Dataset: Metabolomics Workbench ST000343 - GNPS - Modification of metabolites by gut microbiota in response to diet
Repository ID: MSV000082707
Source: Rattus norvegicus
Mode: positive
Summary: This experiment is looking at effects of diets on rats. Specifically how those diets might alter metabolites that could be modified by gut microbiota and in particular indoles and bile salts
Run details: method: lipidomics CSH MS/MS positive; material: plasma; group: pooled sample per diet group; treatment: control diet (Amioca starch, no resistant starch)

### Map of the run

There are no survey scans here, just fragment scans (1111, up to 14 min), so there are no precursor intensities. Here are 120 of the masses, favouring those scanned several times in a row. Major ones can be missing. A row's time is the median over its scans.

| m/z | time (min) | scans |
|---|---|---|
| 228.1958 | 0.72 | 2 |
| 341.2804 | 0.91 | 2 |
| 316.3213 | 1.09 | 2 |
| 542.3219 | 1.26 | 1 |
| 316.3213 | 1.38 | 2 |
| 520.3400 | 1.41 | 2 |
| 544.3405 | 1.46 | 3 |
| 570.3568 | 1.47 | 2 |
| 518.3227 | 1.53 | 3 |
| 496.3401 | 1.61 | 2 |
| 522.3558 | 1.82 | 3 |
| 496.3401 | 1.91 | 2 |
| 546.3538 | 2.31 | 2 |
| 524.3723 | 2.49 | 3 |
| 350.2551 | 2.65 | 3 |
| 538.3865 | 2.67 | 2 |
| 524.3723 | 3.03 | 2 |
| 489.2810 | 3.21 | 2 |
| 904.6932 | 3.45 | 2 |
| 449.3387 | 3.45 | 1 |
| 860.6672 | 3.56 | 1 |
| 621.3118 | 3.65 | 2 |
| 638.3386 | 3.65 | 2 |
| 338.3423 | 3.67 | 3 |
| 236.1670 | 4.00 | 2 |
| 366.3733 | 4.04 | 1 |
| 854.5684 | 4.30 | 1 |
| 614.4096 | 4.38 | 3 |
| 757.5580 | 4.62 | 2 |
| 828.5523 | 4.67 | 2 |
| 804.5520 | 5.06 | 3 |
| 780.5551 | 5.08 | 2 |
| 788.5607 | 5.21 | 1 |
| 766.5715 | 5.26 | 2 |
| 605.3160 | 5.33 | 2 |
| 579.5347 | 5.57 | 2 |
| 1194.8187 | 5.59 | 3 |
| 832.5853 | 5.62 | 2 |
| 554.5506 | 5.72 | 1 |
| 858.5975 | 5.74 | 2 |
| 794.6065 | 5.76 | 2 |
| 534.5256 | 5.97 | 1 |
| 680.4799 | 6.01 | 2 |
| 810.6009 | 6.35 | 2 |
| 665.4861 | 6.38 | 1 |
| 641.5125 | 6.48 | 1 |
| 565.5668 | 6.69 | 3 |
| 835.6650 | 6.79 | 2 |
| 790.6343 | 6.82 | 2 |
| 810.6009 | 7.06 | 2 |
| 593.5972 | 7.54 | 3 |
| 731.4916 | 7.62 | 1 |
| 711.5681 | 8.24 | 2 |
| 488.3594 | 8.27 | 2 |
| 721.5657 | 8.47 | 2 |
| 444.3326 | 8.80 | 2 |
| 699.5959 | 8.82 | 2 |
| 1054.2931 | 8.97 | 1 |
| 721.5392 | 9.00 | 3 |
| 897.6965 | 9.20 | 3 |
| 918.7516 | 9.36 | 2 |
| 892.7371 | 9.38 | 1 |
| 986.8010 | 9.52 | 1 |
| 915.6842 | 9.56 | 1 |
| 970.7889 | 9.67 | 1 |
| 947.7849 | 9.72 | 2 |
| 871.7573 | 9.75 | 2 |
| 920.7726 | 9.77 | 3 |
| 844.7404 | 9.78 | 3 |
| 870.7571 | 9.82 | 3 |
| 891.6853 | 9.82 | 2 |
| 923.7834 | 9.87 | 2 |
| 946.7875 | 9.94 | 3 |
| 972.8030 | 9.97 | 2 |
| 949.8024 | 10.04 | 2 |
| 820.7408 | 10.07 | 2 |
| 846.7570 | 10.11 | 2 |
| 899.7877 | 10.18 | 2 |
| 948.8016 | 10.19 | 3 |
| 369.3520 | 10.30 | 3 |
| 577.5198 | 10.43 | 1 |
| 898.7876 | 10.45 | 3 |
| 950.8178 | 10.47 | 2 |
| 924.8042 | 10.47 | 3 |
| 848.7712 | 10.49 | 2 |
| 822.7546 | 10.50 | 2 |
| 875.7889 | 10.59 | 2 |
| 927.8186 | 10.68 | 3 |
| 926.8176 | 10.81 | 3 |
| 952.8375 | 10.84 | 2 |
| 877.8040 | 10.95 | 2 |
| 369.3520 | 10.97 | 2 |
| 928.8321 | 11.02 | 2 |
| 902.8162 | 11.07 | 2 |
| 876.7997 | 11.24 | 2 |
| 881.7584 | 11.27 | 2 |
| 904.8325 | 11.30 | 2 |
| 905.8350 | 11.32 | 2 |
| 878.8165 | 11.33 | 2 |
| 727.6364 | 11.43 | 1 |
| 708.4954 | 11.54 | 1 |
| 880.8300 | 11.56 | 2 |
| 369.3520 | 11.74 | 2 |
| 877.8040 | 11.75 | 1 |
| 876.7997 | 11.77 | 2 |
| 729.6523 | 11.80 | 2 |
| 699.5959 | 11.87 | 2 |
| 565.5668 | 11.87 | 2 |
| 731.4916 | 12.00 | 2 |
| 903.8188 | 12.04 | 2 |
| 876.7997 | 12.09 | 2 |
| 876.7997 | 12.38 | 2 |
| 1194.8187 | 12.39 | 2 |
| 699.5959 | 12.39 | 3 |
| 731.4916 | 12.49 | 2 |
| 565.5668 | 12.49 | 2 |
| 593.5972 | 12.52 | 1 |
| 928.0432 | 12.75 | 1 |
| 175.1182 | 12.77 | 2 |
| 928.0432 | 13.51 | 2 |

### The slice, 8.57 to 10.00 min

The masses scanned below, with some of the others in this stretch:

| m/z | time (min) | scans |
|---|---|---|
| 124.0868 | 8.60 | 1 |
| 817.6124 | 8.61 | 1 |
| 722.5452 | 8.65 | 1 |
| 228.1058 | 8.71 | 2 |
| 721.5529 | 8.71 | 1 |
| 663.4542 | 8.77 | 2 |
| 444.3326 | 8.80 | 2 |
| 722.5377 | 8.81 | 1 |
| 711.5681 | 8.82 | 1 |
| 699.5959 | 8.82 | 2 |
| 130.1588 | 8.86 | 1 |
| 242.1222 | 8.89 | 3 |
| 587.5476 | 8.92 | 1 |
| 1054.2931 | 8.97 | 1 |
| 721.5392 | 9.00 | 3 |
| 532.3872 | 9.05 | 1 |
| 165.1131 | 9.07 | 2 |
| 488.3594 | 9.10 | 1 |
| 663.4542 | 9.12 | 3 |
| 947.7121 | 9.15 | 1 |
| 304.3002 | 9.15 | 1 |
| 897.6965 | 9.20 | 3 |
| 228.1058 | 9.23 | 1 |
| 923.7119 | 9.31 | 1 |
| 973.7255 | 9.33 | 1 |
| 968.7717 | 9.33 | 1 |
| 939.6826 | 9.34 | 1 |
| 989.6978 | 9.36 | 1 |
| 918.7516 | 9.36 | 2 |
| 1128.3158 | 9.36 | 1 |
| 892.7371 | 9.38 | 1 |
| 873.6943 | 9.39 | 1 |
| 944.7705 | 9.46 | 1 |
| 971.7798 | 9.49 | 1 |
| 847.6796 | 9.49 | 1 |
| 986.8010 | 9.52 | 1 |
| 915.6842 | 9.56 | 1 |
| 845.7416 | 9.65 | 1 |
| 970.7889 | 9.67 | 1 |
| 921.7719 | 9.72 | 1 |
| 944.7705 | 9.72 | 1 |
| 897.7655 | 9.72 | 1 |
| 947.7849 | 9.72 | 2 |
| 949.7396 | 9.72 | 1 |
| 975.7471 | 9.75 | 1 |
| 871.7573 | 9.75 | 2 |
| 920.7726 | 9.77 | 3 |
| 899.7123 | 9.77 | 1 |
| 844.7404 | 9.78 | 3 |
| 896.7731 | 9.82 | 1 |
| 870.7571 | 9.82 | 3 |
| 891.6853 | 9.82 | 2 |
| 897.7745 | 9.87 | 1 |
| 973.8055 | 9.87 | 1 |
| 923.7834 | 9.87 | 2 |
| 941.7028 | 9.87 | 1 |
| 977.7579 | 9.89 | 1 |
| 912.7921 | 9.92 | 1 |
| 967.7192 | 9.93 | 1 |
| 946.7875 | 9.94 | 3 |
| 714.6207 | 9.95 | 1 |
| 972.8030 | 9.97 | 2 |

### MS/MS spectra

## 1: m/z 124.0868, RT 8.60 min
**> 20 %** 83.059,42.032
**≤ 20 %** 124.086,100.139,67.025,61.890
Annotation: Likely 3,3'-Iminobispropanenitrile, N#CCCNCCC#N (C6H9N3, [M+H]+). Some main peaks are unassigned, so the spectrum may be mixed.

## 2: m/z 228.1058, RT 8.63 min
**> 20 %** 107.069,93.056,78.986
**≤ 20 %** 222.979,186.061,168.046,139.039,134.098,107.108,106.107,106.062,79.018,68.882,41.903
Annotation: Tentative composition C11H18NO2S+. The call may need more than this one scan.

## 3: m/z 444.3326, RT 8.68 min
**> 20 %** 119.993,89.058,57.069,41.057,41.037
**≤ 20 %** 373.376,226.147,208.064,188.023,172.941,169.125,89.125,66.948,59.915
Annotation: Tentative composition C24H46NO6+. Some main peaks are unassigned, so the spectrum may be mixed.

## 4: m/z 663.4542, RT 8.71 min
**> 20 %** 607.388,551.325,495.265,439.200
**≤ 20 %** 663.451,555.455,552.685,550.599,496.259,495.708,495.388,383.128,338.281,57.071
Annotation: Likely Tris(2,4-di-tert-butylphenyl)phosphate, CC(C)(C)c1ccc(OP(=O)(Oc2ccc(C(C)(C)C)cc2C(C)(C)C)Oc2ccc(C(C)(C)C)cc2C(C)(C)C)c(C(C)(C)C)c1 (C42H63O4P, [M+H]+). (p = 0.77).
Annotated peaks:
  439.200 C26H32O4P+
  495.265 C30H40O4P+
  607.388 C38H56O4P+ (loss of C4H8)
  663.451 C42H64O4P+ (precursor)
Possible structures for C42H63O4P [M+H]+ (probability):
  Tris(2,4-di-tert-butylphenyl)phosphate, CC(C)(C)c1ccc(OP(=O)(Oc2ccc(C(C)(C)C)cc2C(C)(C)C)Oc2ccc(C(C)(C)C)cc2C(C)(C)C)c(C(C)(C)C)c1 (0.77)
  tris(3,5-ditert-butylphenyl) phosphate, CC(C)(C)c1cc(OP(=O)(Oc2cc(C(C)(C)C)cc(C(C)(C)C)c2)Oc2cc(C(C)(C)C)cc(C(C)(C)C)c2)cc(C(C)(C)C)c1 (0.04)
  none of these (0.19)

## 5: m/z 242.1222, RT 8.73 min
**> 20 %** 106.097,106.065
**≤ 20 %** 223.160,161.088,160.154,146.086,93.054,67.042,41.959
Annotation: By mass alone: 106.097 C3H12N3O+, 106.065 C7H8N+, 93.054 C3H9O3+. Formula: undetermined. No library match.

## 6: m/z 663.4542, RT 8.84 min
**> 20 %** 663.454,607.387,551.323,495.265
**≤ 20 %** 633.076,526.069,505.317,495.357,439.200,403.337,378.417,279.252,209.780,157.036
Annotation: Ion formula C42H64O4P+; adduct and structure open. A better scan would help confirm this. (p = 0.98).
Annotated peaks:
  495.265 C30H40O4P+
  495.357 C29H52O4P+
  607.387 C38H56O4P+ (loss of C4H8)
  663.454 C42H64O4P+ (precursor)

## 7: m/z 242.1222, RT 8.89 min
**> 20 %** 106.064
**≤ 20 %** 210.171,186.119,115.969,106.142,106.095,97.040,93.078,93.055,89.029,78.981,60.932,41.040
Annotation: Tentative composition C12H20NO2S+. A better scan would help confirm this. (p = 0.76).
Annotated peaks:
  106.064 C7H8N+

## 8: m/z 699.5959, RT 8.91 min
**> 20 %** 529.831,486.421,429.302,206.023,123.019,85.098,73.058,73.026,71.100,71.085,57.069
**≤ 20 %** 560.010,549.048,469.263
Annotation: By mass alone: 123.019 C5H3N2O2+, 71.085 C5H11+, 57.069 C4H9+. Formula: undetermined. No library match.

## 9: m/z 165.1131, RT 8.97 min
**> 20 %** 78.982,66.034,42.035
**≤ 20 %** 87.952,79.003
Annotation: Tentative composition C8H13N4+. This ion alone may not settle the call.

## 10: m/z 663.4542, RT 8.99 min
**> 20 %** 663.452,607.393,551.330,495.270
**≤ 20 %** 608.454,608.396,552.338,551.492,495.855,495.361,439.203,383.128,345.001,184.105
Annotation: Ion formula C42H64O4P+; adduct and structure open. A better scan would help confirm this.

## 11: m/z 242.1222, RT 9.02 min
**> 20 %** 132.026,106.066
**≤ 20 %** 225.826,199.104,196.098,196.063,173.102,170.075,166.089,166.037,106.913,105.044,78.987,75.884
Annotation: Tentative composition C12H20NO2S+. A better scan would help confirm this.

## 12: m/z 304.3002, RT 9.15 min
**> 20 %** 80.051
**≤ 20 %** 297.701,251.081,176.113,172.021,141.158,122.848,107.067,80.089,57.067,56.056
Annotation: Tentative composition C21H38N+.

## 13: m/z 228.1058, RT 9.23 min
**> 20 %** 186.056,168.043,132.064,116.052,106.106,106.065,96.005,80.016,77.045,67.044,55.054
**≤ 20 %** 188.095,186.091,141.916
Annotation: Tentative composition C11H18NO2S+. A better scan would help confirm this. Some main peaks are unassigned, so the spectrum may be mixed.

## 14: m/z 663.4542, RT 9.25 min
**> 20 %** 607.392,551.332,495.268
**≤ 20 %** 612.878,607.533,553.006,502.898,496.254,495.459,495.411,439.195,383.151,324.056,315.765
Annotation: Ion formula C42H64O4P+; adduct and structure open. A better scan would help confirm this.

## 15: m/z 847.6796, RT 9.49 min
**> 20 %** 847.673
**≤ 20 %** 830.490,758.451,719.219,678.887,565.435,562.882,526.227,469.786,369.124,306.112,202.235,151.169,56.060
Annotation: Tentative composition C53H92NaO6+. This ion alone may not settle the call.

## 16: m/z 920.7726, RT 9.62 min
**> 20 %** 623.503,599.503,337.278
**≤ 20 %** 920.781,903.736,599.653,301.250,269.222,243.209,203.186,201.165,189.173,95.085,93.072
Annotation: Level 3: TG 56:8 | C59H98O6 | [M+NH4]+.
Annotated peaks:
  95.085 C7H11+
  599.503 C39H67O4+
  623.503 C41H67O4+

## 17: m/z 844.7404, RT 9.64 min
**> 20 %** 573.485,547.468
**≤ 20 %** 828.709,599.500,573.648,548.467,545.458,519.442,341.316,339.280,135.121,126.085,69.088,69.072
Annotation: Lipid: TG 50:4 (C53H94O6, [M+NH4]+).
Annotated peaks:
  548.467 C34H62NO4+
  573.485 C37H65O4+
  599.500 C39H67O4+

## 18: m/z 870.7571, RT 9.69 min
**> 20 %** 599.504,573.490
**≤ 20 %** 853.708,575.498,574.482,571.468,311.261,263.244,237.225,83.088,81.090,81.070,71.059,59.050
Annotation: triacylglycerol; TG 52:5; C55H96O6; [M+NH4]+.
Annotated peaks:
  59.050 C3H7O+
  81.070 C6H9+
  574.482 C36H64NO4+

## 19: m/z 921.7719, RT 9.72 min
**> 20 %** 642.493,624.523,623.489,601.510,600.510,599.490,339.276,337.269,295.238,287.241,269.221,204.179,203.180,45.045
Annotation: Tentative composition C59H102NO6+. The selected precursor is its M+1 isotope peak.

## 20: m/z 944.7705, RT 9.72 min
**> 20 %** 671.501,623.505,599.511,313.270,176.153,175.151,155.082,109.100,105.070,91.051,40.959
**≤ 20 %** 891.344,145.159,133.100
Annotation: Ion formula C61H102NO6+; adduct and structure open.

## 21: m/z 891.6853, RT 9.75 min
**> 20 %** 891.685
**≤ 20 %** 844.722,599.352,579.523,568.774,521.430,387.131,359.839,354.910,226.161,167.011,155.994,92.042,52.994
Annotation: Comes out with scan 18, and together they fit one molecule, C55H96O6, as [M+NH4]+ there and [M+K]+ here. So this ion is probably C55H96KO6+.

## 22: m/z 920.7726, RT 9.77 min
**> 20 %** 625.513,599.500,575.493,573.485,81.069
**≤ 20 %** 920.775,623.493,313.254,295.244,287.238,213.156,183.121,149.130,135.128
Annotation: [M+NH4]+ of TG 56:8, C59H98O6 (rule-based lipid annotation).
Annotated peaks:
  81.069 C6H9+
  573.485 C37H65O4+
  599.500 C39H67O4+
  920.775 C59H102NO6+ (precursor)

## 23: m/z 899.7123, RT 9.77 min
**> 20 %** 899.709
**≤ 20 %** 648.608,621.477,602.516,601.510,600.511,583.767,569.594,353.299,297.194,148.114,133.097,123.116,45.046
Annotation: Ion formula C57H96NaO6+; adduct and structure open. This ion alone may not settle the call.

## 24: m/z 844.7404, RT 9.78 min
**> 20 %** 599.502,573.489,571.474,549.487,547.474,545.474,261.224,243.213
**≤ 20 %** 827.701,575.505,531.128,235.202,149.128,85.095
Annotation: Level 3: TG 50:4 | C53H94O6 | [M+NH4]+.
Annotated peaks:
  545.474 C32H65O6+
  549.487 C35H65O4+
  599.502 C39H67O4+

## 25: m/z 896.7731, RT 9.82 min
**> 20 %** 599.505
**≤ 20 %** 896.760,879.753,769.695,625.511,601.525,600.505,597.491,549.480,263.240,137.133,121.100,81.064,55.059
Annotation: [M+NH4]+ of TG 54:6, C57H98O6 (rule-based lipid annotation). Only the total of carbons and double bonds is known.
Annotated peaks:
  121.100 C9H13+
  137.133 C10H17+
  896.760 C57H102NO6+ (precursor)

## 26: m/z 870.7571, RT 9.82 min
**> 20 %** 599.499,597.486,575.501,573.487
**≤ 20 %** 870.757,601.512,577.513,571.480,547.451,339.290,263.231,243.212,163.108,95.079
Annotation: [M+NH4]+ of TG 52:5, C55H96O6 (rule-based lipid annotation).
Annotated peaks:
  339.290 C24H37N+•
  573.487 C37H65O4+
  575.501 C37H67O4+
  597.486 C39H65O4+
  870.757 C55H100NO6+ (precursor)

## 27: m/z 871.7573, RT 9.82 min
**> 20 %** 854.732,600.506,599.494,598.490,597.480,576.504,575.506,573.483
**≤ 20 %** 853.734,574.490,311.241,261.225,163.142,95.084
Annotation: Ion formula C55H100NO6+; adduct and structure open. The selected precursor is its M+1 isotope peak.

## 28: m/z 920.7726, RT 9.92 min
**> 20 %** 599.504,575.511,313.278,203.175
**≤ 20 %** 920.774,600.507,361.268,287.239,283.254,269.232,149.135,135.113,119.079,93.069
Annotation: Ion formula C59H102NO6+; adduct and structure open.

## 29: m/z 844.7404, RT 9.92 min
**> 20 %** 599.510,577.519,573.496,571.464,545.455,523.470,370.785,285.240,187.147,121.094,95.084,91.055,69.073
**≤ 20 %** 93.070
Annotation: Ion formula C53H98NO6+; adduct and structure open. (p = 0.98). Likely class: Glycerolipids.
Annotated peaks:
  93.070 C7H9+
  187.147 C14H19+
  523.470 C33H63O4+
  545.455 C35H61O4+
  577.519 C37H69O4+

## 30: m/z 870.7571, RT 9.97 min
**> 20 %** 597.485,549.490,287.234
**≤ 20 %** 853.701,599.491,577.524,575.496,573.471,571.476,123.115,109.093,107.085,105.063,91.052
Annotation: Ion formula C55H100NO6+; adduct and structure open. (p = 0.99). Likely class: Glycerolipids.
Annotated peaks:
  107.085 C8H11+
  549.490 C38H63NO+•
  597.485 C39H65O4+
  599.491 C38H65NO4+•

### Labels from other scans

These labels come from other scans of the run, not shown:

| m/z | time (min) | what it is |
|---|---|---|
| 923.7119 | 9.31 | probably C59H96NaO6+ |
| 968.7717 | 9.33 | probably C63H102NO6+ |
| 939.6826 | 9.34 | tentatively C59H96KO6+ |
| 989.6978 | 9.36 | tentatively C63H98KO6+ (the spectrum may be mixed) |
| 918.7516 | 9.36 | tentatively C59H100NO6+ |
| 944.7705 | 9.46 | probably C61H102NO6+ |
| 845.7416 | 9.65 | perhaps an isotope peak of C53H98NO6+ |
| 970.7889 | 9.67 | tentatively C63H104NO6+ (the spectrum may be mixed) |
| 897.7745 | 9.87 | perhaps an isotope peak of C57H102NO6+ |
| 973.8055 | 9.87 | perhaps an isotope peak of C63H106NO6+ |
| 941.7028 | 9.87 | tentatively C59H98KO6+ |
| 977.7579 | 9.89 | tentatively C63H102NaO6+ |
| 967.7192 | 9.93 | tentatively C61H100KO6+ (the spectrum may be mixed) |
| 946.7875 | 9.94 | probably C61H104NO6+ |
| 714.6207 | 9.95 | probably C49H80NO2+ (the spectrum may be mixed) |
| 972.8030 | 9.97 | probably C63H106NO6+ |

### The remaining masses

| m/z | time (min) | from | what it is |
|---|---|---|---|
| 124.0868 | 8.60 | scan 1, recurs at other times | likely 3,3'-Iminobispropanenitrile, C6H9N3 [M+H]+ (the spectrum may be mixed) (perhaps background, or a peak's tail) |
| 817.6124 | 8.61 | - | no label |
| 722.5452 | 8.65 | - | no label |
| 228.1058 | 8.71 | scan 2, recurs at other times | tentatively C11H18NO2S+ (perhaps background, or a peak's tail) |
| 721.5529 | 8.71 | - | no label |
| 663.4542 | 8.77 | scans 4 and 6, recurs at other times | likely Tris(2,4-di-tert-butylphenyl)phosphate, C42H63O4P [M+H]+, usually a lab contaminant (perhaps background, or a peak's tail) |
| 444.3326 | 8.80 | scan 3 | tentatively C24H46NO6+ (the spectrum may be mixed) |
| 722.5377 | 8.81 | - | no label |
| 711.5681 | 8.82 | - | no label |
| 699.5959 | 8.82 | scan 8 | no label |
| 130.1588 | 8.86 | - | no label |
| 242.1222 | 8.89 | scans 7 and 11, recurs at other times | tentatively C12H20NO2S+ (perhaps background, or a peak's tail) |
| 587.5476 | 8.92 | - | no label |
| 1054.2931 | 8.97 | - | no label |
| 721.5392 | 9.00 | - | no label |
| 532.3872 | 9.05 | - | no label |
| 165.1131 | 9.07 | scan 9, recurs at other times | tentatively C8H13N4+ (perhaps background, or a peak's tail) |
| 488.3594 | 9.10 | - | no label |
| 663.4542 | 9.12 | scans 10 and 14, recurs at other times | probably C42H64O4P+ (perhaps background, or a peak's tail) |
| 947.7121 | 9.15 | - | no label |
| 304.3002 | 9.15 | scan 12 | tentatively C21H38N+ |
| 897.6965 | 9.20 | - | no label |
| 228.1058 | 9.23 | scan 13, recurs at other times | tentatively C11H18NO2S+ (the spectrum may be mixed) (perhaps background, or a peak's tail) |
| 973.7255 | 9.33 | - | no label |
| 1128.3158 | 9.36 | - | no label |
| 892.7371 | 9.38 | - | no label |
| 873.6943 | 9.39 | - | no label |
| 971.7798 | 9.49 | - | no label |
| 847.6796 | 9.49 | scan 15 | tentatively C53H92NaO6+ |
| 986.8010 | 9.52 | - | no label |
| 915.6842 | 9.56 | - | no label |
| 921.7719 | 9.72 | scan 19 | perhaps an isotope peak of C59H102NO6+ |
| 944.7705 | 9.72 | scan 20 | probably C61H102NO6+ |
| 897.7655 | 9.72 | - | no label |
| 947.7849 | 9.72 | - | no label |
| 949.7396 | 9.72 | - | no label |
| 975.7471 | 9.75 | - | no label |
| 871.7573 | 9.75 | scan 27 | perhaps an isotope peak of C55H100NO6+ |
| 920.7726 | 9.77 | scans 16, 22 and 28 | TG 56:8, C59H98O6 [M+NH4]+ |
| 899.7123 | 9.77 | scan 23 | probably C57H96NaO6+ |
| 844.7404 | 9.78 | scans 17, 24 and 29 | TG 50:4, C53H94O6 [M+NH4]+ |
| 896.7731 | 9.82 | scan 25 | TG 54:6, C57H98O6 [M+NH4]+ |
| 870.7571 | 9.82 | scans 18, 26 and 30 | TG 52:5, C55H96O6 [M+NH4]+ |
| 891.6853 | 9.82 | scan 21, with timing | probably [M+K]+ of the molecule that gives 870.7571 (TG 52:5) |
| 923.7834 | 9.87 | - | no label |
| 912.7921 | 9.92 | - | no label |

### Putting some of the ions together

- At 9.82 min, 2 masses probably come from one molecule, TG 52:5 (C55H96O6): 870.7571 [M+NH4]+ and 891.6853 [M+K]+.